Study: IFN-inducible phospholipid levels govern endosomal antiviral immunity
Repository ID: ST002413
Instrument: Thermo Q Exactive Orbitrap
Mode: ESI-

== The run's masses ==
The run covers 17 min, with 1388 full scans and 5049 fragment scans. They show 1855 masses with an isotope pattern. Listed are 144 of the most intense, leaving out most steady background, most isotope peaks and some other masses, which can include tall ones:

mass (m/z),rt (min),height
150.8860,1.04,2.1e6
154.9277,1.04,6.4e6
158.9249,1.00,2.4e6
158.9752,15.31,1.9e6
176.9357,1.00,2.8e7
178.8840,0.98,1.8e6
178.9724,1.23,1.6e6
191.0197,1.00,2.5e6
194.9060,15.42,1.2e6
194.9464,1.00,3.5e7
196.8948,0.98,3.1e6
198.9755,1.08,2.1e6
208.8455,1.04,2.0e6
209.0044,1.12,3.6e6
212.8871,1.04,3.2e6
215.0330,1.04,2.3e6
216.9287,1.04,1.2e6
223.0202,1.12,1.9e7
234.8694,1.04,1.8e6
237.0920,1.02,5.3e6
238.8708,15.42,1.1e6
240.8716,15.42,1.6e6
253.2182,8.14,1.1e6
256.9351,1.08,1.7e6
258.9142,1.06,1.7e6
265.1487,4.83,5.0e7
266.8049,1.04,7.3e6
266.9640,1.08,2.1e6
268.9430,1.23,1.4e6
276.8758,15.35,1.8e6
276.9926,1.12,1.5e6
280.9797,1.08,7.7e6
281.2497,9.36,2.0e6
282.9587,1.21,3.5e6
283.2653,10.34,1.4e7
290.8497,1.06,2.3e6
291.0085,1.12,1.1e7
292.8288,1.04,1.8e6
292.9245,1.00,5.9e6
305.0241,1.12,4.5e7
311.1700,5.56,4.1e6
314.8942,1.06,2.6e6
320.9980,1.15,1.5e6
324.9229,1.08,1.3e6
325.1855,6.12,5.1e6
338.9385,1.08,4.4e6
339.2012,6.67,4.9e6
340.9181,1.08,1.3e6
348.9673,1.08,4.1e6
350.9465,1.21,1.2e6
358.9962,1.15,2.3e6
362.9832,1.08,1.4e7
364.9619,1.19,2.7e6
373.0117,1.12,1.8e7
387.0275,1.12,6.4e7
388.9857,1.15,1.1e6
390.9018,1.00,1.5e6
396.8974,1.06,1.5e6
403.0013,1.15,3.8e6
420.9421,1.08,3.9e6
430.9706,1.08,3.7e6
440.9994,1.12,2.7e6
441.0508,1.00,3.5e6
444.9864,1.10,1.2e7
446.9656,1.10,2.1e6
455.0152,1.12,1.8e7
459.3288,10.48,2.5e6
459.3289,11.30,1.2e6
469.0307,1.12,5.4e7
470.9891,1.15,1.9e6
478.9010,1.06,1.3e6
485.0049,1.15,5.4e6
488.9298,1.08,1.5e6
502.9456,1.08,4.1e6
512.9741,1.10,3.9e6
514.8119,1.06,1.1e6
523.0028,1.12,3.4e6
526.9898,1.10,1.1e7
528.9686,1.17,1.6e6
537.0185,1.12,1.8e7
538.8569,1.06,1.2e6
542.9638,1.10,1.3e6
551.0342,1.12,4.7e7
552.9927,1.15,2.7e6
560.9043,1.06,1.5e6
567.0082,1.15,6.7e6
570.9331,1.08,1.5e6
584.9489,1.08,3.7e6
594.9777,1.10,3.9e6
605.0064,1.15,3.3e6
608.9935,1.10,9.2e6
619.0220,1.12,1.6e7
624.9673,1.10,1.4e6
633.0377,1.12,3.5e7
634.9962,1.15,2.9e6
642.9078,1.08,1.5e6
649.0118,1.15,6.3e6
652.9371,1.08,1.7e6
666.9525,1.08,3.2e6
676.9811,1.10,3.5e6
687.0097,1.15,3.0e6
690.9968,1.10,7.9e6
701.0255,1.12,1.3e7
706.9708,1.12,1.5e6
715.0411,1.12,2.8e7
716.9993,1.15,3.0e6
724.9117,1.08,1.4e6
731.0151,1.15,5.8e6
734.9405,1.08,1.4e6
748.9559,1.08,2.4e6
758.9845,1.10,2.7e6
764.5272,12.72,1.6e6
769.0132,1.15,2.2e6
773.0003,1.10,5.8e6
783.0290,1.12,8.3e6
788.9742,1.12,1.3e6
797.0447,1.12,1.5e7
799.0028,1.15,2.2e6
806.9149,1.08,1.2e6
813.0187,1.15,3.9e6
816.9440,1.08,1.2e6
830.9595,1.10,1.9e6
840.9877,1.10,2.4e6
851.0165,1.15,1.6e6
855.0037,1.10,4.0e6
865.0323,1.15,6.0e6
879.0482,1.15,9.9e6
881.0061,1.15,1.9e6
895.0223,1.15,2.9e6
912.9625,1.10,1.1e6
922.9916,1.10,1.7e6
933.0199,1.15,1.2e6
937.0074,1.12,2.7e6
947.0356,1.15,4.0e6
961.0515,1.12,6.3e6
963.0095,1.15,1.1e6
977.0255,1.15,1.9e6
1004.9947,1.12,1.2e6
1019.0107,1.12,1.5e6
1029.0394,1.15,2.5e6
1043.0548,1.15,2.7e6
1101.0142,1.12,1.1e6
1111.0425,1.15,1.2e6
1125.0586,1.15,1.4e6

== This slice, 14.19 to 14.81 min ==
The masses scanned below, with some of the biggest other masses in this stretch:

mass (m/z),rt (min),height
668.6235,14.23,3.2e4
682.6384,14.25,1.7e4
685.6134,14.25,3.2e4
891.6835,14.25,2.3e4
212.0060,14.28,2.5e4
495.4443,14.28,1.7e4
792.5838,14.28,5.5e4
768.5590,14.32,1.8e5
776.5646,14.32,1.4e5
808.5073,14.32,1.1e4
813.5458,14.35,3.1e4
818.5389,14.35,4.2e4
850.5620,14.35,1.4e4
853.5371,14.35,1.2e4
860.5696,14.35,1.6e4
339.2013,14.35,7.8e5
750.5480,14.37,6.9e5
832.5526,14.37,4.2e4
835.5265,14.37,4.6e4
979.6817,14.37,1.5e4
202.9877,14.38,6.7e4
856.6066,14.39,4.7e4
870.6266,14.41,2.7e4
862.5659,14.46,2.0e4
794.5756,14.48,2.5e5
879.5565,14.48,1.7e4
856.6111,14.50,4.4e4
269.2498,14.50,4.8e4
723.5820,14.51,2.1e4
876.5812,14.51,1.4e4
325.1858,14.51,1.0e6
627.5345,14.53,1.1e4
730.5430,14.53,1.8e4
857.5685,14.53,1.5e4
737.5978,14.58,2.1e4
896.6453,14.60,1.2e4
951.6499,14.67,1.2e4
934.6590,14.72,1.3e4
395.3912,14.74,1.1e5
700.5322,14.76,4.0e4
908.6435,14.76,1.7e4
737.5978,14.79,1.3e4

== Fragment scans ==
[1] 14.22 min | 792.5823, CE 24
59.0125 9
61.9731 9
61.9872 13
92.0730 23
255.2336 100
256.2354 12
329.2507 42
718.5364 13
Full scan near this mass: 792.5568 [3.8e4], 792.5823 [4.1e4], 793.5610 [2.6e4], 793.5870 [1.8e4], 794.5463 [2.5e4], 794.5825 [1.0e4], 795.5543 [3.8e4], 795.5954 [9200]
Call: The fragments point to phosphatidylcholine: PC 16:0_16:0, C40H80NO8P, [M+CH3COO]-.
Peaks: 255.2336 C16H31O2-

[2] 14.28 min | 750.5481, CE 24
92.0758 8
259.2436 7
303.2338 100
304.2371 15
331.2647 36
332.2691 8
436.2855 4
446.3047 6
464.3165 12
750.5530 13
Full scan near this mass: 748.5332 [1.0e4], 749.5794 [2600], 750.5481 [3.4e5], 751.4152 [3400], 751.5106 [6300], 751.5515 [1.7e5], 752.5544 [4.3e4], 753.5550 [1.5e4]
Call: [M-H]- of C43H78NO7P. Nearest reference: PE O-38:5; the fit is partial.
Peaks: 259.2436 C19H31- | 303.2338 C20H31O2- | 446.3047 C23H45NO5P- | 750.5530 C43H77NO7P- precursor

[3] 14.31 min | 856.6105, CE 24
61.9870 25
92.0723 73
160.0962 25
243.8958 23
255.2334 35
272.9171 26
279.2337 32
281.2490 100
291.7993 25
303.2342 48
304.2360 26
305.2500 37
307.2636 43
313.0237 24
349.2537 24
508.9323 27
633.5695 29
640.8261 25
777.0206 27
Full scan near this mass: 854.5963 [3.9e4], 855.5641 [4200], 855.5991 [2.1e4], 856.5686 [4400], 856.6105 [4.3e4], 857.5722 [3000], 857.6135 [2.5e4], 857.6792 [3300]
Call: Tentative composition C47H87NO10P-. Estimated probability 0.75.
Peaks: 92.0723 C3H10NO2- | 255.2334 C16H31O2- | 279.2337 C18H31O2- | 281.2490 C18H33O2- | 307.2636 C20H35O2- | 349.2537 C25H33O- | 633.5695 C37H77O7-

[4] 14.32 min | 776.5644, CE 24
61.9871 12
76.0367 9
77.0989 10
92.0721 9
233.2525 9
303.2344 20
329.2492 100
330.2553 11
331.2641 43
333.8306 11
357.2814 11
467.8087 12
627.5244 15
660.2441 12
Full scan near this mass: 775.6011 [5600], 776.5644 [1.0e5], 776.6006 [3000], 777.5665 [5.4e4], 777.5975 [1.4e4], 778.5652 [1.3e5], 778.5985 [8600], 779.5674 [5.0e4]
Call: The ion is C45H79NO7P-. Estimated probability 1.00. Likely class: Glycerophospholipids.
Peaks: 92.0721 C3H10NO2- | 329.2492 C22H33O2- | 331.2641 C22H35O2- | 627.5244 C40H69NO4-•

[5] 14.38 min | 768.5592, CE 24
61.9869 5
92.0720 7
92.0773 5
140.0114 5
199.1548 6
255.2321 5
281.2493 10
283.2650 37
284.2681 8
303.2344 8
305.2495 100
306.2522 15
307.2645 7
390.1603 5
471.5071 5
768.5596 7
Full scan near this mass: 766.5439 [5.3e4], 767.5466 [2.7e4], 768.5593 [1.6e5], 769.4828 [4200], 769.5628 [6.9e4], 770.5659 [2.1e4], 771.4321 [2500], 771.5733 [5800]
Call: phosphatidylethanolamine; PE 18:0_20:3; C43H80NO8P; [M-H]-.
Peaks: 92.0720 C3H10NO2- | 140.0114 C2H7NO4P- | 281.2493 C18H33O2- | 283.2650 C18H35O2- | 305.2495 C20H33O2- | 307.2645 C20H35O2- | 768.5596 C43H79NO8P- precursor

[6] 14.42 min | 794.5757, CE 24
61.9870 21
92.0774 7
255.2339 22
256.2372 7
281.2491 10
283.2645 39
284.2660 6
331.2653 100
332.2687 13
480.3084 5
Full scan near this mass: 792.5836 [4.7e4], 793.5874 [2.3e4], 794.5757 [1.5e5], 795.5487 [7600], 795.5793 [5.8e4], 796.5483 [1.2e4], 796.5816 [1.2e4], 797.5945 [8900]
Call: The ion is C45H81NO8P-. Estimated probability 0.95. Likely class: Glycerophospholipids.
Peaks: 255.2339 C16H31O2- | 281.2491 C18H33O2- | 283.2645 C18H35O2- | 331.2653 C22H35O2-

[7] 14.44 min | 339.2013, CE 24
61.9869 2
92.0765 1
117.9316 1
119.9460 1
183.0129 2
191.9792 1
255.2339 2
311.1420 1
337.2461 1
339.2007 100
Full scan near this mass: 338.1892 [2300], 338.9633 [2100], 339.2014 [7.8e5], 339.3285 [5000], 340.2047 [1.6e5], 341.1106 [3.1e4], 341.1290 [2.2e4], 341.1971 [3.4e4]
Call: Tentative composition C19H31O3S-.

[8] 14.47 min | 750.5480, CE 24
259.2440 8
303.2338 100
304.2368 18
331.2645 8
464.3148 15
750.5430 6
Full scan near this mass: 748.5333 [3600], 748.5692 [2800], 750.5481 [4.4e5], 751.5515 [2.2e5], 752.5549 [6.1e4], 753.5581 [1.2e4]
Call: Likely formula C43H78NO7P ([M-H]-, ion C43H77NO7P-). Estimated probability 0.96. Likely class: Glycerophospholipids.
Peaks: 259.2440 C19H31- | 303.2338 C20H31O2- | 331.2645 C22H35O2- | 464.3148 C23H47NO6P- | 750.5430 C43H77NO7P- precursor

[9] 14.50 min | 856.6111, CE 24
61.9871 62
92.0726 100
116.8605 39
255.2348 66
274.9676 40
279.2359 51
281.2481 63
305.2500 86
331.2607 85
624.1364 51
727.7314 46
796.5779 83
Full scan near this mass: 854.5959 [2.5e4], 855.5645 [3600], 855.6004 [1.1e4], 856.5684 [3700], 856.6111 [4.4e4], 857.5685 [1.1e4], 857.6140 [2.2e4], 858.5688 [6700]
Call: Tentative composition C47H87NO10P-.

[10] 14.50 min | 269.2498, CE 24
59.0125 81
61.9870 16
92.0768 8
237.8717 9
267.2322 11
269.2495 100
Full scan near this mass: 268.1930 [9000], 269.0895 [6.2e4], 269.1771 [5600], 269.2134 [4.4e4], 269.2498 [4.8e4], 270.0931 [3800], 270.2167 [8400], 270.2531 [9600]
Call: The ion is C17H33O2-. The spectrum may be mixed.

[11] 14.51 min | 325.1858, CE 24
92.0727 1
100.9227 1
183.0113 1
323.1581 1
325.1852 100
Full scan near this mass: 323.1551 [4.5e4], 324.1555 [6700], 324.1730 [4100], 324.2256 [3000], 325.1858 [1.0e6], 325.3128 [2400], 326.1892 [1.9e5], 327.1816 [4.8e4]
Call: Tentative composition C18H29O3S-. This scan alone may not settle the call.

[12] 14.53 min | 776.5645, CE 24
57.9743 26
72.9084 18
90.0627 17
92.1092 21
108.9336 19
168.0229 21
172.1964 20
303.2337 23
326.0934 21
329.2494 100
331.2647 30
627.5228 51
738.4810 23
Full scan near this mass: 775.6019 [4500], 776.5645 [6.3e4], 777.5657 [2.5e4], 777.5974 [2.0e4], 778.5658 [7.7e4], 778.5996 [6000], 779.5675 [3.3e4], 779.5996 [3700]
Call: Likely formula C45H80NO7P ([M-H]-, ion C45H79NO7P-). Estimated probability 0.92. Likely class: Glycerophospholipids. This scan alone may not settle the call.
Peaks: 303.2337 C20H31O2- | 326.0934 C15H19O6P-• | 329.2494 C22H33O2- | 331.2647 C22H35O2-

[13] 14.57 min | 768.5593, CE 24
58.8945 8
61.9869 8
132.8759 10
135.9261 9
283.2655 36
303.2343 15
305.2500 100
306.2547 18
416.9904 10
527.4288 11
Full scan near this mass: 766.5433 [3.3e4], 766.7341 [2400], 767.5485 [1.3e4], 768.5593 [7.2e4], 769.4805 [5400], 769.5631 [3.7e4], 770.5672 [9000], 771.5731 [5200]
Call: Likely formula C43H80NO8P ([M-H]-, ion C43H79NO8P-). Estimated probability 0.96. Likely class: Glycerophospholipids.

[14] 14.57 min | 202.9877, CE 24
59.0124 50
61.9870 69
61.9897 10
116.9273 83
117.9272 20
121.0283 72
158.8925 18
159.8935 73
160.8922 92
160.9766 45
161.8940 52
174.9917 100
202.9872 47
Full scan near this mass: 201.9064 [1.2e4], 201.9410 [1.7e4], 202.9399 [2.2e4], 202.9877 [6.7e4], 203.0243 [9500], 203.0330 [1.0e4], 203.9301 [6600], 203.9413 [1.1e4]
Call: Likely inorganic or metal-containing ion. This scan alone may not settle the call. Estimated probability 0.78.

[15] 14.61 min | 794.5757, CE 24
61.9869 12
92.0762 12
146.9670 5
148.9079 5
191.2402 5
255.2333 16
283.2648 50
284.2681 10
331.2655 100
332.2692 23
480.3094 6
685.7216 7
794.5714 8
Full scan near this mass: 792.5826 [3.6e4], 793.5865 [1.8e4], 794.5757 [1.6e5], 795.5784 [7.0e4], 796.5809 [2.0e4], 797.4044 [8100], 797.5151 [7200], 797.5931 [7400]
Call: The ion is C45H81NO8P-. Estimated probability 1.00. Likely class: Glycerophospholipids.
Peaks: 255.2333 C16H31O2- | 283.2648 C18H35O2- | 480.3094 C23H47NO7P- | 794.5714 C45H81NO8P- precursor

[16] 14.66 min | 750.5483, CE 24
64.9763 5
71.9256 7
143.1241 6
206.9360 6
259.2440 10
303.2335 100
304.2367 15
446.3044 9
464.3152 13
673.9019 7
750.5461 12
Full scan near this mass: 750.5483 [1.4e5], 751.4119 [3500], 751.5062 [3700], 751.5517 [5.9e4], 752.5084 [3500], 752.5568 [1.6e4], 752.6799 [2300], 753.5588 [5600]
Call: Likely formula C43H78NO7P ([M-H]-, ion C43H77NO7P-). Estimated probability 0.95.
Peaks: 259.2440 C19H31- | 303.2335 C20H31O2- | 446.3044 C23H45NO5P- | 464.3152 C23H47NO6P- | 750.5461 C43H77NO7P- precursor

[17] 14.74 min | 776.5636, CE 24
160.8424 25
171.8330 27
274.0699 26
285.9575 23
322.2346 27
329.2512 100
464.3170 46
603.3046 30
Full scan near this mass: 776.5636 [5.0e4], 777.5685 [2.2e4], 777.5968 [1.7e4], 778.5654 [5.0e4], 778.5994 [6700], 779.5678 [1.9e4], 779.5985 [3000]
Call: Tentative composition C45H79NO7P-.

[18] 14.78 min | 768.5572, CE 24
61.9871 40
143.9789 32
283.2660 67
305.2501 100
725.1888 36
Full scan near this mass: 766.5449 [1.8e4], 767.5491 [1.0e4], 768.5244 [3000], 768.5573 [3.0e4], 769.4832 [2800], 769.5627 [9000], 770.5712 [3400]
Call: Tentative composition C43H79NO8P-.

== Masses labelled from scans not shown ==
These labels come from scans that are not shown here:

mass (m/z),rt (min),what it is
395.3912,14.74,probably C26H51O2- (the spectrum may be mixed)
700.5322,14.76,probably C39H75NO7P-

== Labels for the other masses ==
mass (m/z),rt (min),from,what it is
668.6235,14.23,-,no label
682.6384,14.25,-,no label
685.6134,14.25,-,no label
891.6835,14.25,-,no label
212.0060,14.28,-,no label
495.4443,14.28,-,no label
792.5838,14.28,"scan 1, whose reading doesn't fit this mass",no label
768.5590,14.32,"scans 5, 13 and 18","PE 18:0_20:3, C43H80NO8P [M-H]-"
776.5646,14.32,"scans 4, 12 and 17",probably C45H80NO7P [M-H]-
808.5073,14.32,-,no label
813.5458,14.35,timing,probably [M+NO3]- of the molecule that gives 750.5480 (tentatively PE O-38:5 or an isomer)
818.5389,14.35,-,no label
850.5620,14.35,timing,probably [M-H+CH3COONa]- of the molecule that gives 768.5590 (PE 18:0_20:3)
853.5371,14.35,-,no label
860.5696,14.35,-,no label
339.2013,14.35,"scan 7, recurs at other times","tentatively C19H31O3S- (perhaps background, or a peak's tail)"
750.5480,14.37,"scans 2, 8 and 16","tentatively PE O-38:5 or an isomer, C43H78NO7P [M-H]-"
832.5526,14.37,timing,probably [M-H+CH3COONa]- of the molecule that gives 750.5480 (tentatively PE O-38:5 or an isomer)
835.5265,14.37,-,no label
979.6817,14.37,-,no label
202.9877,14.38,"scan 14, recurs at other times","probably an inorganic or metal-containing ion (perhaps background, or a peak's tail)"
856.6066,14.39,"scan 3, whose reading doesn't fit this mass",no label
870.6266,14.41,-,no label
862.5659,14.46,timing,probably [M-H+HCOONa]- of the molecule that gives 794.5756 (C45H82NO8P)
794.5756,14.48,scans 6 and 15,"C45H81NO8P-, which with 857.5685, 862.5659 and 876.5812 fits [M-H]- of C45H82NO8P"
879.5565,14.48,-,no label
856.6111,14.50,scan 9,tentatively C47H87NO10P-
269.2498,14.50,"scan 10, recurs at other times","probably C17H33O2- (the spectrum may be mixed) (perhaps background, or a peak's tail)"
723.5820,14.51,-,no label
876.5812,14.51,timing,probably [M-H+CH3COONa]- of the molecule that gives 794.5756 (C45H82NO8P)
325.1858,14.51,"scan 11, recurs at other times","tentatively C18H29O3S- (perhaps background, or a peak's tail)"
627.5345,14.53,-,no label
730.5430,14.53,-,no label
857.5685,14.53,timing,probably [M+NO3]- of the molecule that gives 794.5756 (C45H82NO8P)
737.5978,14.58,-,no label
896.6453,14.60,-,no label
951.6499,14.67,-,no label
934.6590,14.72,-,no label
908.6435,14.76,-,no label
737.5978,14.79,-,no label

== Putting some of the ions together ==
- At 14.32 min, 2 masses probably come from one molecule, PE 18:0_20:3 (C43H80NO8P): 768.5590 [M-H]- and 850.5620 [M-H+CH3COONa]-.
- At 14.37 min, 3 masses probably come from one molecule, tentatively PE O-38:5 or an isomer (C43H78NO7P): 750.5480 [M-H]-, 813.5458 [M+NO3]- and 832.5526 [M-H+CH3COONa]-.
- At 14.48 min, 4 masses probably come from one molecule, C45H82NO8P: 794.5756 [M-H]-, 857.5685 [M+NO3]-, 862.5659 [M-H+HCOONa]- and 876.5812 [M-H+CH3COONa]-.